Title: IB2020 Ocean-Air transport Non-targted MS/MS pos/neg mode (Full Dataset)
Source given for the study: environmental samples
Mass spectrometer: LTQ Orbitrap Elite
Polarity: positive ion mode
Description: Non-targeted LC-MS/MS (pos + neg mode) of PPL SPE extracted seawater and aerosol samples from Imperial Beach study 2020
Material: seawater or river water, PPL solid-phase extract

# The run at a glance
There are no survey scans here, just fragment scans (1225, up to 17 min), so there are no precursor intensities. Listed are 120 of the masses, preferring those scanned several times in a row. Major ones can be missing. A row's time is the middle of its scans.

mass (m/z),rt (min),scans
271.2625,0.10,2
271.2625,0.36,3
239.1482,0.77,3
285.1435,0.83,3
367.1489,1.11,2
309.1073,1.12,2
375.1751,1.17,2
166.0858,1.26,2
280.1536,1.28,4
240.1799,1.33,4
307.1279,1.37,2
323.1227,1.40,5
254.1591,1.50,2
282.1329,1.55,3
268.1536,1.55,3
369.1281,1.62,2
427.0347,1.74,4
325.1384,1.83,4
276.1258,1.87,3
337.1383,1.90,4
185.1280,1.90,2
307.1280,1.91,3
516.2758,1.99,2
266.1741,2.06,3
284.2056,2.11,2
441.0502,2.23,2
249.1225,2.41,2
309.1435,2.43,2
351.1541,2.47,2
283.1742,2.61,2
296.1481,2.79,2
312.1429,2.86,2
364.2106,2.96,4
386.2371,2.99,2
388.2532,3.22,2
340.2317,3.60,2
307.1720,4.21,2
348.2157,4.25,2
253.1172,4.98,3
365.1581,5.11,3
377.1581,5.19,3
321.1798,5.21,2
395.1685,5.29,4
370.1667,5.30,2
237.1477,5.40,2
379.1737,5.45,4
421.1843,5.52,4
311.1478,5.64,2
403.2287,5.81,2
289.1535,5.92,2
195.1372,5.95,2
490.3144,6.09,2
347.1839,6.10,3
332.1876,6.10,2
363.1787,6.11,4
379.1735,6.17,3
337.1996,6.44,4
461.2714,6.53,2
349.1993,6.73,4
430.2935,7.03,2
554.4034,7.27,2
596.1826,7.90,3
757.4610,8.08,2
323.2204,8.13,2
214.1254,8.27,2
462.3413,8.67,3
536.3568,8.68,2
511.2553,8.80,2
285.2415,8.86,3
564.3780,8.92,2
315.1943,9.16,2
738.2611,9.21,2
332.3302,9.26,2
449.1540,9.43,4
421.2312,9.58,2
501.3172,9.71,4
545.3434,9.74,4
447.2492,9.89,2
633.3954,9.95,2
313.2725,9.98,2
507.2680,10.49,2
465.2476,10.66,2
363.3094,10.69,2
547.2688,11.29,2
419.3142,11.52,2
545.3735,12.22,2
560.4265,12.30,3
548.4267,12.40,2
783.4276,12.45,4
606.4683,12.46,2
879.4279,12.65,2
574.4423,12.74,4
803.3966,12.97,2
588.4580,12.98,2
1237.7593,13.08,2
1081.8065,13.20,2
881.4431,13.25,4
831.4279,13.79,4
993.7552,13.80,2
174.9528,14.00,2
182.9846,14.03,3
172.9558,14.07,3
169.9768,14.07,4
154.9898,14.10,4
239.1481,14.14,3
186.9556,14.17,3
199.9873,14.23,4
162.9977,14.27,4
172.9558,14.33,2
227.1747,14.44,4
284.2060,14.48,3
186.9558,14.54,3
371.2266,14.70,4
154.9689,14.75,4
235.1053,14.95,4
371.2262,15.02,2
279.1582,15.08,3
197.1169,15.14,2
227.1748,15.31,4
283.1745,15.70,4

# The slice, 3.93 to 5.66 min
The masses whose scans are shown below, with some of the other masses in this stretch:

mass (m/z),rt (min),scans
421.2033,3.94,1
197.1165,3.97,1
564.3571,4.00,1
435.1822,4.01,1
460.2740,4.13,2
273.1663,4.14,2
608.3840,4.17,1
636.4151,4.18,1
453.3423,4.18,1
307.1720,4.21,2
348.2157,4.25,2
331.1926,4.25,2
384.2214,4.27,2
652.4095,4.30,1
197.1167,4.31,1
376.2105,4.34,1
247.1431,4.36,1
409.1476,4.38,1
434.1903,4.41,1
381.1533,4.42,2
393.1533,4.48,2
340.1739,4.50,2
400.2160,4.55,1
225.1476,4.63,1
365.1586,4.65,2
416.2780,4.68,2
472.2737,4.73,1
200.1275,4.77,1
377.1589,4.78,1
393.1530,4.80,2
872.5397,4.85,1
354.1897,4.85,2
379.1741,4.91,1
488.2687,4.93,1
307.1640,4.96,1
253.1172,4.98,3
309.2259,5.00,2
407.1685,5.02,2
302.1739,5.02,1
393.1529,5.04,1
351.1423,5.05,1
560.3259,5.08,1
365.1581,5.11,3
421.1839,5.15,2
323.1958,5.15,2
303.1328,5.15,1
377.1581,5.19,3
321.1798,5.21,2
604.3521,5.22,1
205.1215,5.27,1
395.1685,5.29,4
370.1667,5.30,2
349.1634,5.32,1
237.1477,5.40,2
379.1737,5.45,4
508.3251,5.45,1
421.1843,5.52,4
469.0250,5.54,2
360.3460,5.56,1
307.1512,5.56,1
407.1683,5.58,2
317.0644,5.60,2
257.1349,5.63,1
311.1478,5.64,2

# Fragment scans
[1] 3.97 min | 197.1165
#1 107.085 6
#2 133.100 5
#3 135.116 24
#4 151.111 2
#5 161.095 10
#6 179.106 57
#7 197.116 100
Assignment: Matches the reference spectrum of Loliolide. Formula C11H16O3, ion [M+H]+, structure CC1(C)CC(O)CC2(C)OC(=O)C=C12. Stereochemistry is not determined. (Organoheterocyclic compounds / Benzofurans).
Fragment ions:
197.116 precursor
179.106 C11H15O2+ (loss of H2O)
161.095 C11H13O+ (loss of 2 H2O)
151.111 C10H15O+ (loss of CH2O2)
135.116 C10H15+ (loss of CH2O3)
133.100 C10H13+ (loss of CH2O2 + H2O)
107.085 C8H11+ (loss of C3H6O3)

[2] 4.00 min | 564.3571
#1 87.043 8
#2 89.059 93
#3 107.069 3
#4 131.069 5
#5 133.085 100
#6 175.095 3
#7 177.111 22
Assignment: Formula C24H50O13, ion [M+NH4]+. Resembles dodecaethylene glycol (O(CCO)CCOCCOCCOCCOCCOCCOCCOCCOCCOCCOCCO) but not peak for peak; possibly an isomer.
Fragment ions:
177.111 C8H17O4+
175.095 C8H15O4+
133.085 C6H13O3+
131.069 C6H11O3+
89.059 C4H9O2+
87.043 C4H7O2+

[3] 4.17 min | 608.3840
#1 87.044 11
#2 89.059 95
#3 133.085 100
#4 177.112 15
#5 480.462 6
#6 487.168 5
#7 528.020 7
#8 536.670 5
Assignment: C26H54O14, seen as [M+NH4]+; assigned to HO-PEG13-OH, OCCOCCOCCOCCOCCOCCOCCOCCOCCOCCOCCOCCOCCO. Estimated probability 0.96. Likely class: Organooxygen compounds.
Fragment ions:
133.085 C6H13O3+
89.059 C4H9O2+
87.044 C4H7O2+
Chance of each structure for C26H54O14 [M+NH4]+:
HO-PEG13-OH, OCCOCCOCCOCCOCCOCCOCCOCCOCCOCCOCCOCCOCCO 0.96
other 0.04

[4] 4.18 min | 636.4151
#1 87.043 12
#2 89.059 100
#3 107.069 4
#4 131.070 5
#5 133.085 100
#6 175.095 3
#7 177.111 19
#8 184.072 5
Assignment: Ion C28H62NO14+, likely [M+NH4]+ of C28H58O14; structure open. Estimated probability 0.93. Likely class: Organooxygen compounds.
Fragment ions:
177.111 C8H17O4+
133.085 C6H13O3+
131.070 C6H11O3+
89.059 C4H9O2+
87.043 C4H7O2+
Chance of each structure for C28H58O14 [M+NH4]+:
CCOCCOCCOCCOCCOCCOCCOCCOCCOCCOCCOCCOCCOCCO 0.19
OCCOCCOCCOCCOCCOCCOCCCCOCCOCCOCCOCCOCCOCCO (in silico) 0.13
other 0.68

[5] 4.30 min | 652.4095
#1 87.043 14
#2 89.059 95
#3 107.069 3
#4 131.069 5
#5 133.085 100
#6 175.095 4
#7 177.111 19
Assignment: Formula C28H58O15, ion [M+NH4]+. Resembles HO-PEG14-OH (OCCOCCOCCOCCOCCOCCOCCOCCOCCOCCOCCOCCOCCOCCO) but not peak for peak; possibly an isomer.
Fragment ions:
177.111 C8H17O4+
175.095 C8H15O4+
133.085 C6H13O3+
131.069 C6H11O3+
89.059 C4H9O2+
87.043 C4H7O2+

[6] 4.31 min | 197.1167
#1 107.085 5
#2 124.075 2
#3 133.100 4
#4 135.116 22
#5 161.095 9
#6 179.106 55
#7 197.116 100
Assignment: [M+H]+ of Loliolide (C11H16O3); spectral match. C12(C)CC(O)CC(C)(C)C1=CC(=O)O2 A positional isomer or stereoisomer could give the same spectrum. Compound class: Organoheterocyclic compounds / Benzofurans.
Fragment ions:
197.116 precursor
179.106 C11H15O2+ (loss of H2O)
161.095 C11H13O+ (loss of 2 H2O)
135.116 C10H15+ (loss of CH2O3)
133.100 C10H13+ (loss of CH2O2 + H2O)
107.085 C8H11+ (loss of C3H6O3)

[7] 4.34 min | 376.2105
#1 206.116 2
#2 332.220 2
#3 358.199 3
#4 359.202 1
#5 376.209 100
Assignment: Ion formula C21H30NO5+; adduct and structure open. Estimated probability 0.99.
Fragment ions:
376.209 precursor
358.199 C21H28NO4+ (loss of H2O)
332.220 C20H30NO3+ (loss of CO2)
206.116 C12H16NO2+

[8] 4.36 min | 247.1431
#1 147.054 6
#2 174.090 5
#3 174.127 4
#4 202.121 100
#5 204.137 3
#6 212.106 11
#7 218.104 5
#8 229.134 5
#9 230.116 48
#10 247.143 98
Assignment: Ion formula C14H19N2O2+; adduct and structure open. Estimated probability 1.00.
Fragment ions:
247.143 precursor
230.116 C14H16NO2+ (loss of NH3)
212.106 C14H14NO+ (loss of H2O + NH3)
202.121 C13H16NO+ (loss of CH3NO)
174.090 C11H12NO+ (loss of C3H7NO)
147.054 C8H7N2O+

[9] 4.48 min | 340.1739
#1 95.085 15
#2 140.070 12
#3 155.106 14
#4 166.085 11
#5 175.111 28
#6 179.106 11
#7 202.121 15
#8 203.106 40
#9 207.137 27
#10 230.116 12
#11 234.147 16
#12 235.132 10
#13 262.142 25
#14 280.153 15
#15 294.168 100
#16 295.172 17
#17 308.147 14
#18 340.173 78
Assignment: Ion C17H26NO6+, likely [M+H]+ of C17H25NO6; structure open. Estimated probability 0.98.
Fragment ions:
340.173 precursor
308.147 C16H22NO5+ (loss of CH4O)
294.168 C16H24NO4+ (loss of CH2O2)
280.153 C15H22NO4+ (loss of C2H4O2)
262.142 C15H20NO3+ (loss of C2H6O3)
235.132 C14H19O3+
234.147 C14H20NO2+
230.116 C14H16NO2+
207.137 C13H19O2+
203.106 C13H15O2+
202.121 C13H16NO+
179.106 C11H15O2+
175.111 C12H15O+
166.085 C9H12NO2+
155.106 C9H15O2+
140.070 C7H10NO2+
95.085 C7H11+

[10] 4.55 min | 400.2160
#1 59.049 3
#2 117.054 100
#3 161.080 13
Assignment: Ion C16H34NO10+, likely [M+NH4]+ of C16H30O10; structure open. Estimated probability 0.98. Likely class: Carboxylic acids and derivatives.
Fragment ions:
161.080 C7H13O4+
117.054 C5H9O3+
Chance of each structure for C16H30O10 [M+NH4]+:
COC(=O)COCCOCCOCCOCCOCCOCC(=O)OC 0.47
O=C(O)CCOCCOCCOCCOCCOCCOCCC(=O)O 0.04
other 0.49

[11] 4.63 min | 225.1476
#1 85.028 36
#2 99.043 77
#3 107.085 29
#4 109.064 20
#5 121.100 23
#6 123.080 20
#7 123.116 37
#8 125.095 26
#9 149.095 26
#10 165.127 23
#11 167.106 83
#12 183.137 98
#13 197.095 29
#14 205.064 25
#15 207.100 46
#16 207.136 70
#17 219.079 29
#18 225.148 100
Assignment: Ion formula C13H21O3+; adduct and structure open. Estimated probability 1.00.
Fragment ions:
225.148 precursor
207.136 C13H19O2+ (loss of H2O)
183.137 C11H19O2+ (loss of C2H2O)
167.106 C10H15O2+ (loss of C3H6O)
165.127 C11H17O+ (loss of C2H4O2)
149.095 C10H13O+ (loss of C3H8O2)
125.095 C8H13O+
123.116 C9H15+
123.080 C8H11O+
121.100 C9H13+
109.064 C7H9O+
107.085 C8H11+
99.043 C5H7O2+
85.028 C4H5O2+

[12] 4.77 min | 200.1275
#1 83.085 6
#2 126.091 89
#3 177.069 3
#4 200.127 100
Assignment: Ion C10H18NO3+, likely [M+H]+ of C10H17NO3; structure open. Estimated probability 0.96.
Fragment ions:
200.127 precursor
126.091 C7H12NO+ (loss of C3H6O2)
83.085 C6H11+

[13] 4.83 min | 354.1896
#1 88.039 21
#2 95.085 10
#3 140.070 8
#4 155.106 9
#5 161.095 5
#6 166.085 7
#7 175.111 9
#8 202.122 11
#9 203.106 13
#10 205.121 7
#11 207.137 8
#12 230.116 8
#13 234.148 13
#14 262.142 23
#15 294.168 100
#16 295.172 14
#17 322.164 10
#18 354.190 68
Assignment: Ion C18H28NO6+, likely [M+H]+ of C18H27NO6; structure open. Estimated probability 0.95.
Fragment ions:
354.190 precursor
294.168 C16H24NO4+ (loss of C2H4O2)
262.142 C15H20NO3+ (loss of C3H8O3)
234.148 C14H20NO2+
207.137 C13H19O2+
205.121 C13H17O2+
203.106 C13H15O2+
202.122 C13H16NO+
175.111 C12H15O+
166.085 C9H12NO2+
161.095 C11H13O+
155.106 C9H15O2+
140.070 C7H10NO2+
95.085 C7H11+
88.039 C3H6NO2+
Chance of each structure for C18H27NO6 [M+H]+:
COC(=O)CC1C(C(C)=CC=CC(C)C(=O)OC)CNC1C(=O)OC (in silico) 0.14
other 0.86

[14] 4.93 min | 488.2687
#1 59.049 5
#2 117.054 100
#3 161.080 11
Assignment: Ion C20H42NO12+, likely [M+NH4]+ of C20H38O12; structure open. Estimated probability 0.94. Likely class: Carboxylic acids and derivatives.
Fragment ions:
161.080 C7H13O4+
117.054 C5H9O3+
59.049 C3H7O+
Chance of each structure for C20H38O12 [M+NH4]+:
COC(=O)COCCOCCOCCOCCOCCOCCOCCOCC(=O)OC 0.46
O=C(O)CCOCCOCCOCCOCCOCCOCCOCCOCCC(=O)O 0.08
other 0.46

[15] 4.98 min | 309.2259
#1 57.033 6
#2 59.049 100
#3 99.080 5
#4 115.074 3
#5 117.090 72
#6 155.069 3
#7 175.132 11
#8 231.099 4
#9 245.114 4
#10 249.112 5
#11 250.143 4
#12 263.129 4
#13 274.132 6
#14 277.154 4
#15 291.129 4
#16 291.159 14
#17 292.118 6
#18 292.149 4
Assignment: Ion C15H33O6+, likely [M+H]+ of C15H32O6; structure open. Estimated probability 0.96. Likely class: Organooxygen compounds.
Fragment ions:
175.132 C9H19O3+
117.090 C6H13O2+
99.080 C6H11O+
59.049 C3H7O+
57.033 C3H5O+

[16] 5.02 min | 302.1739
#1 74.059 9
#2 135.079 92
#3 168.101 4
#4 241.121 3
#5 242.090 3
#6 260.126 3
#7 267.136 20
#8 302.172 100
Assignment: Ion formula C18H24NO3+; adduct and structure open. Estimated probability 0.99. Likely class: Benzene and substituted derivatives.
Fragment ions:
302.172 precursor
267.136 C18H19O2+ (loss of H2O + NH3)
168.101 C9H14NO2+
135.079 C9H11O+
74.059 C3H8NO+

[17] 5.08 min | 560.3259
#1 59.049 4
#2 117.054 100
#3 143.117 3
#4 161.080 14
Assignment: Ion C24H50NO13+, likely [M+NH4]+ of C24H46O13; structure open. Estimated probability 0.97.
Fragment ions:
161.080 C7H13O4+
117.054 C5H9O3+
Chance of each structure for C24H46O13 [M+NH4]+:
CCOC(=O)CCOCCOCCOCCOCCOCCOCCOCCOCCOCC(=O)OC 0.39
COC(=O)CCOCCOCCOCCOCCOCCOCCOCCOCCOCCC(=O)OC 0.05
other 0.56

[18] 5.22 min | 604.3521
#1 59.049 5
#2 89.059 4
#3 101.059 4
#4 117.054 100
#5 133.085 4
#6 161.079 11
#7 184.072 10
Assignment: Ion C26H54NO14+, likely [M+NH4]+ of C26H50O14; structure open. Estimated probability 0.96.
Fragment ions:
161.079 C7H13O4+
133.085 C6H13O3+
117.054 C5H9O3+
101.059 C5H9O2+
59.049 C3H7O+
Chance of each structure for C26H50O14 [M+NH4]+:
CCOC(=O)CCOCCOCCOCCOCCOCCOCCOCCOCCOCCOCC(=O)OC 0.46
COC(=O)CCOCCOCCOCCOCCOCCOCCOCCOCCOCCOCCC(=O)OC 0.14
other 0.40

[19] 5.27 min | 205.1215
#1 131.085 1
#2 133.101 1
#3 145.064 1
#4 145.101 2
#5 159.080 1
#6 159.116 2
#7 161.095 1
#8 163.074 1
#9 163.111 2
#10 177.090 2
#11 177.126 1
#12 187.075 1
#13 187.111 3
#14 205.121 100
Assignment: Ion formula C13H17O2+; adduct and structure open. Estimated probability 1.00.
Fragment ions:
205.121 precursor
187.111 C13H15O+ (loss of H2O)
177.126 C12H17O+ (loss of CO)
177.090 C11H13O2+ (loss of C2H4)
163.111 C11H15O+ (loss of C2H2O)
163.074 C10H11O2+ (loss of C3H6)
161.095 C11H13O+ (loss of C2H4O)
159.116 C12H15+ (loss of CH2O2)
159.080 C11H11O+ (loss of C2H6O)
145.101 C11H13+ (loss of C2H4O2)
145.064 C10H9O+ (loss of C3H8O)
133.101 C10H13+ (loss of C3H4O2)
131.085 C10H11+ (loss of C3H6O2)

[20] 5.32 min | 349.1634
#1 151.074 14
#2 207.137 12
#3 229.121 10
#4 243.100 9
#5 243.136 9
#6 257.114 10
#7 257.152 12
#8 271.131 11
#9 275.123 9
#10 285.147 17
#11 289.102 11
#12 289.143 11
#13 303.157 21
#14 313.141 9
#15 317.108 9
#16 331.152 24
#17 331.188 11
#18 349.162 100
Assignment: Ion formula C19H25O6+; adduct and structure open. Estimated probability 1.00.
Fragment ions:
349.162 precursor
331.152 C19H23O5+ (loss of H2O)
313.141 C19H21O4+ (loss of 2 H2O)
303.157 C18H23O4+ (loss of CH2O2)
285.147 C18H21O3+ (loss of CH2O2 + H2O)
271.131 C17H19O3+ (loss of C2H6O3)
257.152 C17H21O2+ (loss of C2H4O4)
257.114 C16H17O3+ (loss of C3H8O3)
243.136 C16H19O2+
243.100 C15H15O3+
229.121 C15H17O2+
207.137 C13H19O2+
151.074 C9H11O2+

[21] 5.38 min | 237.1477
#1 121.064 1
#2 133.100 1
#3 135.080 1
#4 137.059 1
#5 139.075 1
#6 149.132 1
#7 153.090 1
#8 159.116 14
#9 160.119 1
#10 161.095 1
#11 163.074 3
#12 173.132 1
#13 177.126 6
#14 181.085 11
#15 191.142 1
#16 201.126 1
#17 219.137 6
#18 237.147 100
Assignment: Ion formula C14H21O3+; adduct and structure open. Estimated probability 1.00.
Fragment ions:
237.147 precursor
219.137 C14H19O2+ (loss of H2O)
201.126 C14H17O+ (loss of 2 H2O)
191.142 C13H19O+ (loss of CH2O2)
181.085 C10H13O3+ (loss of C4H8)
177.126 C12H17O+ (loss of C2H4O2)
173.132 C13H17+ (loss of CH2O2 + H2O)
163.074 C10H11O2+ (loss of C4H10O)
161.095 C11H13O+ (loss of C3H8O2)
159.116 C12H15+ (loss of C2H6O3)
153.090 C9H13O2+ (loss of C5H8O)
149.132 C11H17+ (loss of C3H4O3)
139.075 C8H11O2+ (loss of C6H10O)
137.059 C8H9O2+
135.080 C9H11O+
133.100 C10H13+
121.064 C8H9O+

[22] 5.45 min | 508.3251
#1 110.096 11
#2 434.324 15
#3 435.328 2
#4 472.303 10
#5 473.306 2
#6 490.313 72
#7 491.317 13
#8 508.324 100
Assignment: Ion formula C28H46NO7+; adduct and structure open. Estimated probability 0.99.
Fragment ions:
508.324 precursor
490.313 C28H44NO6+ (loss of H2O)
472.303 C28H42NO5+ (loss of 2 H2O)
434.324 C26H44NO4+ (loss of C2H2O3)
110.096 C7H12N+

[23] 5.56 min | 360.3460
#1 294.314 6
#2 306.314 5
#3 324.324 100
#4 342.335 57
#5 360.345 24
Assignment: Ion C21H46NO3+, likely [M+H]+ of C21H45NO3; structure open. Estimated probability 0.98.
Fragment ions:
360.345 precursor
342.335 C21H44NO2+ (loss of H2O)
324.324 C21H42NO+ (loss of 2 H2O)
306.314 C21H40N+ (loss of 3 H2O)
294.314 C20H40N+

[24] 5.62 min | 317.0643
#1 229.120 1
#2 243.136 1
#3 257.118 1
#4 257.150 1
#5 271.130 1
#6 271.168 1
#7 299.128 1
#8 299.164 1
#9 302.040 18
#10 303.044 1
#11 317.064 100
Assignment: Ion formula C16H13O7+; adduct and structure open. Estimated probability 1.00. Likely class: Flavonoids.
Fragment ions:
317.064 precursor
302.040 C15H10O7+•

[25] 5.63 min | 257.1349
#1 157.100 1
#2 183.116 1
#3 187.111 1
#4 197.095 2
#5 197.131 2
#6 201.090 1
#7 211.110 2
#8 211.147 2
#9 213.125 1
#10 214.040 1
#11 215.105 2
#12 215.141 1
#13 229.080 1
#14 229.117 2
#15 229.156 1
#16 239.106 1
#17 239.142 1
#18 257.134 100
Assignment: Ion formula probably C11H22NaO5+. This spectrum alone may not be enough to confirm it.

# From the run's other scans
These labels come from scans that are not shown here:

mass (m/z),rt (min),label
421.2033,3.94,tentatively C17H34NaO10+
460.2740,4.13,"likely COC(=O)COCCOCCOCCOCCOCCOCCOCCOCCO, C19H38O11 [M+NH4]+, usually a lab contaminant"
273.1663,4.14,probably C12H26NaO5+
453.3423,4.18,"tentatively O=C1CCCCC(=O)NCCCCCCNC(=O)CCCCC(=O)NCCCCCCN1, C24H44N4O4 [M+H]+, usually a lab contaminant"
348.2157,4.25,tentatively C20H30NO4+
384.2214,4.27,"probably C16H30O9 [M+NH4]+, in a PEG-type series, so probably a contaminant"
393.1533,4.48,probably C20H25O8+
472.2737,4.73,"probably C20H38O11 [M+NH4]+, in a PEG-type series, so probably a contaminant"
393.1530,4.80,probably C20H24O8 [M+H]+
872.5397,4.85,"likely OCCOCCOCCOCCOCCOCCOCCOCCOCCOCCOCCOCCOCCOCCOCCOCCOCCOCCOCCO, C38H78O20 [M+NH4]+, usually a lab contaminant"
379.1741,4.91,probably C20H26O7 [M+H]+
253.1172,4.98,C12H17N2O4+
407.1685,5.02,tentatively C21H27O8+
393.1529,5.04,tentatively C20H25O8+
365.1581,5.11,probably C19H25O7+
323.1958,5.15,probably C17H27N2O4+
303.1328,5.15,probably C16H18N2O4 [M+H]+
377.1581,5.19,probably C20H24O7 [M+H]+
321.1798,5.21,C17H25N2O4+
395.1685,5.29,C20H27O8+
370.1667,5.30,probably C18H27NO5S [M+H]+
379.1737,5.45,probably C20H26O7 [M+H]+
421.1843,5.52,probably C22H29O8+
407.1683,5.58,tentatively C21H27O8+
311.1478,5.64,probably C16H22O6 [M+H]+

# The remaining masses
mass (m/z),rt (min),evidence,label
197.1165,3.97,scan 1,"putatively Loliolide, C11H16O3 [M+H]+"
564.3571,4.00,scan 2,"tentatively dodecaethylene glycol or an isomer, C24H50O13 [M+NH4]+, usually a lab contaminant"
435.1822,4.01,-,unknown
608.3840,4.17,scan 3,"HO-PEG13-OH, C26H54O14 [M+NH4]+, usually a lab contaminant"
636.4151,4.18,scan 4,"probably C28H58O14 [M+NH4]+, in a PEG-type series, so probably a contaminant"
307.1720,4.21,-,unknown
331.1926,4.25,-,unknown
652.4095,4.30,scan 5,"tentatively HO-PEG14-OH or an isomer, C28H58O15 [M+NH4]+, usually a lab contaminant"
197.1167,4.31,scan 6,"putatively Loliolide, C11H16O3 [M+H]+"
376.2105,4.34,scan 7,C21H30NO5+
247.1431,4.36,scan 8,C14H19N2O2+
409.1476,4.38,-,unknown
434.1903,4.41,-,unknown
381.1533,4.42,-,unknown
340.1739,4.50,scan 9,probably C17H25NO6 [M+H]+
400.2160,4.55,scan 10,probably C16H30O10 [M+NH4]+
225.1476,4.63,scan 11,C13H21O3+
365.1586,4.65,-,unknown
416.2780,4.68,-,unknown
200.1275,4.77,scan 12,probably C10H17NO3 [M+H]+
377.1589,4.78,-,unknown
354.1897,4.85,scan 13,probably C18H27NO6 [M+H]+
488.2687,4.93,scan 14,probably C20H38O12 [M+NH4]+
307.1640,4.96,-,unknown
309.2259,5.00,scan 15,probably C15H32O6 [M+H]+
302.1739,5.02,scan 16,C18H24NO3+
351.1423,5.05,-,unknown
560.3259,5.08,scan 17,"probably C24H46O13 [M+NH4]+, in a PEG-type series, so probably a contaminant"
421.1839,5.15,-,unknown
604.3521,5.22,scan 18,"probably C26H50O14 [M+NH4]+, in a PEG-type series, so probably a contaminant"
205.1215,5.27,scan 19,C13H17O2+
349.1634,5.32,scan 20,C19H25O6+
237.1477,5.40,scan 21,C14H21O3+
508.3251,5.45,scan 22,C28H46NO7+
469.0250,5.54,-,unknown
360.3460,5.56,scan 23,probably C21H45NO3 [M+H]+
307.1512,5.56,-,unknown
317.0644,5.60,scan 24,C16H13O7+
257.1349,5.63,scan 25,tentatively C11H22NaO5+